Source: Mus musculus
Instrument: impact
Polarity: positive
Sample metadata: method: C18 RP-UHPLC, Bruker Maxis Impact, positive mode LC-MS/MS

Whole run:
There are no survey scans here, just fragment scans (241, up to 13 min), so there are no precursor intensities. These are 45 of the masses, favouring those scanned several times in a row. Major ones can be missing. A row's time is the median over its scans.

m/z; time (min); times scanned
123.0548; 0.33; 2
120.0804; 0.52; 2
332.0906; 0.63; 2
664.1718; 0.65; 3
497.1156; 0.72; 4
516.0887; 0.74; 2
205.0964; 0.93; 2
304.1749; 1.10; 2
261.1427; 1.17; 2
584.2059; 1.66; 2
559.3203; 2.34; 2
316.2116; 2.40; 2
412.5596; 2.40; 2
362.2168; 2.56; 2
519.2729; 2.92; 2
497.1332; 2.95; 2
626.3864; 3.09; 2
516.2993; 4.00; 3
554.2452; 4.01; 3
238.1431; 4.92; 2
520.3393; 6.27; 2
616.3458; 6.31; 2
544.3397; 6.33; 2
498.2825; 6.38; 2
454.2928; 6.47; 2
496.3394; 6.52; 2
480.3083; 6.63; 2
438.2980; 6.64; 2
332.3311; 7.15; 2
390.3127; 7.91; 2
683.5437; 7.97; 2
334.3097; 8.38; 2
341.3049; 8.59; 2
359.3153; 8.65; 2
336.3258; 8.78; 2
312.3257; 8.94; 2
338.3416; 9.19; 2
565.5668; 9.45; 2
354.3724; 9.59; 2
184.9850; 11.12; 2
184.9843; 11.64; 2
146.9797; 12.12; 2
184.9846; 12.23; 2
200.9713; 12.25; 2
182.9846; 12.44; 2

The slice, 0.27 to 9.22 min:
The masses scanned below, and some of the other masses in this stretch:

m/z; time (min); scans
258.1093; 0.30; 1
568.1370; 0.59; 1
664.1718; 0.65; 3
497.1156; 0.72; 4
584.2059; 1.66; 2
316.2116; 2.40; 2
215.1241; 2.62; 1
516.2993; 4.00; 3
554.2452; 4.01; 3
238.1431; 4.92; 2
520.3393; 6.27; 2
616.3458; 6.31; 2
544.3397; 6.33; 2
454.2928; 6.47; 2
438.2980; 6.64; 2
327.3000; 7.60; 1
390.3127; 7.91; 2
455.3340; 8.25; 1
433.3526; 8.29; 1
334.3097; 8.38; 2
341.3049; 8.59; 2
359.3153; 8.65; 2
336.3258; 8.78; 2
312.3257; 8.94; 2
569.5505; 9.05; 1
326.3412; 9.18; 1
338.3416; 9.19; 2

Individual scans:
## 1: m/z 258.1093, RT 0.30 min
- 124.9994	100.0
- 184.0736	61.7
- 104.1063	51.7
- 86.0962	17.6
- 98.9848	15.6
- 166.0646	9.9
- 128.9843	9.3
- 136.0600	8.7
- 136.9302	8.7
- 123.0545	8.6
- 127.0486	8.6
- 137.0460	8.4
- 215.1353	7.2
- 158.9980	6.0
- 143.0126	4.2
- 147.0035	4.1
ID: The ion is C8H21NO6P+. Confidence 1.00. Class: Glycerophospholipids.
Peak formulas, by exact mass: 86.0962 C5H12N+ | 98.9848 H4O4P+ | 104.1063 C5H14NO+ | 124.9994 C2H6O4P+ | 184.0736 C5H15NO4P+ (loss of C3H6O2)

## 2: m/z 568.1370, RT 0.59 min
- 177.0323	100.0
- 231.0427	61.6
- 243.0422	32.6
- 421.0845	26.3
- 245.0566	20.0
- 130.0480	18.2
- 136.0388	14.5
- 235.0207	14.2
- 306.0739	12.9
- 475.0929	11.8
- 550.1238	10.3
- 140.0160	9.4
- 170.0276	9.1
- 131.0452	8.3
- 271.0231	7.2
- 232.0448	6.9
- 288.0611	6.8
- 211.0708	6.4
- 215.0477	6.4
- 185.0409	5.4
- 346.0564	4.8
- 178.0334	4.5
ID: C26H21F3N7O3S+ fits the precursor's mass; [M+H]+ of C26H20F3N7O3S. Structure not assigned.
Peak formulas, by exact mass: 131.0452 C4H7N2O3+ | 136.0388 C7H6NO2+ | 140.0160 C6H6NOS+ | 475.0929 C24H14F3N6S+ (loss of C2H7NO3) | 550.1238 C26H19F3N7O2S+ (loss of H2O)

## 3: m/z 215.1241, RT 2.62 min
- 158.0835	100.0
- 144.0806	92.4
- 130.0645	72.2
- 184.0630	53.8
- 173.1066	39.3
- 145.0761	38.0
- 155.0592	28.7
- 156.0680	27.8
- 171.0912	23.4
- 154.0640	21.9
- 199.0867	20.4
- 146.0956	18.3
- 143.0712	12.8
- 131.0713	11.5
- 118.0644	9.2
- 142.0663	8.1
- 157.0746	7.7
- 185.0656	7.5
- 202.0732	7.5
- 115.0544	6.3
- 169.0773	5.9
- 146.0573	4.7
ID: By mass alone: 146.0956 C10H12N+, 118.0644 C8H8N+.

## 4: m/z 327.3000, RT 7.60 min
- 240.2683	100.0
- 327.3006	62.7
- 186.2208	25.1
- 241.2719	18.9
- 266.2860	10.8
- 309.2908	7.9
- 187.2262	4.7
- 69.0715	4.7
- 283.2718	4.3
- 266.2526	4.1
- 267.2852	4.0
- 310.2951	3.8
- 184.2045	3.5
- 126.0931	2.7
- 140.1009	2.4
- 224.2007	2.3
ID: Formula candidates: C19H39N2O2+, score 0.81. If right, neutral C19H38N2O2, [M+H]+. Under C19H39N2O2+: assigned ions: 240.2683 C16H34N+, 186.2208 C12H28N+.

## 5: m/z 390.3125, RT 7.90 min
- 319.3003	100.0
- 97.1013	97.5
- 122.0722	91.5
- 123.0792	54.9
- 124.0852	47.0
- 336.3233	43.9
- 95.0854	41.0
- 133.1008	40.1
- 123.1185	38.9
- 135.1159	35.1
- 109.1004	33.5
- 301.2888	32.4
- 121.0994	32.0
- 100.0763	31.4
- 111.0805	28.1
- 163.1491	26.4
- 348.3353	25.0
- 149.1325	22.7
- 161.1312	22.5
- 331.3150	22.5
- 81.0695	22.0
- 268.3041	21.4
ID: By mass alone: 161.1312 C12H17+, 149.1325 C11H17+, 135.1159 C10H15+, 133.1008 C10H13+, 111.0805 C7H11O+, 109.1004 C8H13+, 97.1013 C7H13+, 95.0854 C7H11+, 81.0695 C6H9+.

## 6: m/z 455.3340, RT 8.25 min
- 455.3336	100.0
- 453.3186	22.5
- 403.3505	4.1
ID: Ion formula probably C24H48NaO6+. A better scan would help confirm this.

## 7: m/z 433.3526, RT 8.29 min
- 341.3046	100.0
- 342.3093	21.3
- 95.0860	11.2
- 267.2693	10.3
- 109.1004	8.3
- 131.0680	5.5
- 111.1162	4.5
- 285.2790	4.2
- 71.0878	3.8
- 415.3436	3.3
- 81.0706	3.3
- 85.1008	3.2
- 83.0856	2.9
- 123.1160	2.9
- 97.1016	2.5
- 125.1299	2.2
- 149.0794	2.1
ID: [M+H]+ of C24H48O6; a weak lead is 3-(2,3-Dihydroxypropoxy)-2-hydroxypropyl stearate, CCCCCCCCCCCCCCCCCC(=O)OCC(O)COCC(O)CO or something close to it. Confidence 0.55. Class: Glycerolipids.
Peak formulas, by exact mass: 95.0860 C7H11+ | 109.1004 C8H13+ | 111.1162 C8H15+ | 285.2790 C18H37O2+ | 341.3046 C21H41O3+ (loss of C3H8O3)

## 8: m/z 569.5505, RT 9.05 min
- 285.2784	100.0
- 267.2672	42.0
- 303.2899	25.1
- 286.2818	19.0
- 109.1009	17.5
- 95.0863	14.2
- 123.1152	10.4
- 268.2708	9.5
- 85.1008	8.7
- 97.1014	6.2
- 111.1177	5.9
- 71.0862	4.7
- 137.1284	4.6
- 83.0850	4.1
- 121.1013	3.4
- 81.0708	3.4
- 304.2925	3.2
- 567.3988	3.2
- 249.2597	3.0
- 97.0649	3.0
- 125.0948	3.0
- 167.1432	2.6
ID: The ion is C36H73O4+. Confidence 1.00.
Peak formulas, by exact mass: 71.0862 C5H11+ | 83.0850 C6H11+ | 85.1008 C6H13+ | 97.1014 C7H13+ | 109.1009 C8H13+ | 267.2672 C18H35O+ | 285.2784 C18H37O2+ | 303.2899 C18H39O3+

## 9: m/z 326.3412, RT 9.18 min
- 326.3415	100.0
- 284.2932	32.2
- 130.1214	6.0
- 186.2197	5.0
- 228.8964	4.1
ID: The ion is C21H44NO+. Confidence 0.99.
Peak formulas, by exact mass: 130.1214 C7H16NO+ | 284.2932 C18H38NO+ (loss of C3H6) | 326.3415 C21H44NO+ (precursor)
Possible structures for C21H43NO [M+H]+ (probability): 16-methyl-N-propan-2-ylheptadecanamide, CC(C)CCCCCCCCCCCCCCC(=O)NC(C)C, p=0.11 | N-propan-2-yloctadecanamide, CCCCCCCCCCCCCCCCCC(=O)NC(C)C, p=0.08 | N-propyloctadecanamide, CCCCCCCCCCCCCCCCCC(=O)NCCC, p=0.03 | something else, p=0.78

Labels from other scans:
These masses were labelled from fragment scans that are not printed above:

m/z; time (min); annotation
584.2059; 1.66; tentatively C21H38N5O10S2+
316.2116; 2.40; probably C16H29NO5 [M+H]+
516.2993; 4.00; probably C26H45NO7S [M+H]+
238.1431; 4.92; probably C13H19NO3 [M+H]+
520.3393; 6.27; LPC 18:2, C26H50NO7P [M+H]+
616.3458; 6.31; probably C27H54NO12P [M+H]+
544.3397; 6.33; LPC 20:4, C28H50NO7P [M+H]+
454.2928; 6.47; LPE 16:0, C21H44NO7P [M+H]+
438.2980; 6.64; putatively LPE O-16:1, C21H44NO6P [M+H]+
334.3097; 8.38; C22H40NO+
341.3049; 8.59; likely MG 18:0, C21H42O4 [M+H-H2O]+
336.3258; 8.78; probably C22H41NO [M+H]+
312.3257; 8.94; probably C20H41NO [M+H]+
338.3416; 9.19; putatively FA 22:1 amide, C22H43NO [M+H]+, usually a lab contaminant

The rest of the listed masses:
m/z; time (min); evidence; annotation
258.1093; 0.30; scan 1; C8H21NO6P+
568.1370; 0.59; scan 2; probably C26H20F3N7O3S [M+H]+
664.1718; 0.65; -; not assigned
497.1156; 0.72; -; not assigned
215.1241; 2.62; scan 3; not assigned
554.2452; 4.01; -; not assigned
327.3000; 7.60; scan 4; not assigned
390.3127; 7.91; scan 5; not assigned
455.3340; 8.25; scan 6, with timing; probably [M+Na]+ of the molecule that gives 433.3526 (C24H48O6), usually a lab contaminant
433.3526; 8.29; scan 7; tentatively 3-(2,3-Dihydroxypropoxy)-2-hydroxypropyl stearate or an isomer, C24H48O6 [M+H]+, usually a lab contaminant
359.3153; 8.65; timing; probably [M+H]+ of the molecule that gives 341.3049 (likely MG 18:0)
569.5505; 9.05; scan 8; C36H73O4+
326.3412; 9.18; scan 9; C21H44NO+

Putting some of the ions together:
- At 8.29 min, 2 masses probably come from one molecule, tentatively 3-(2,3-Dihydroxypropoxy)-2-hydroxypropyl stearate or an isomer (C24H48O6), usually a lab contaminant: 433.3526 [M+H]+ and 455.3340 [M+Na]+.
- At 8.59 min, 2 masses probably come from one molecule, likely MG 18:0 (C21H42O4): 341.3049 [M+H-H2O]+ and 359.3153 [M+H]+.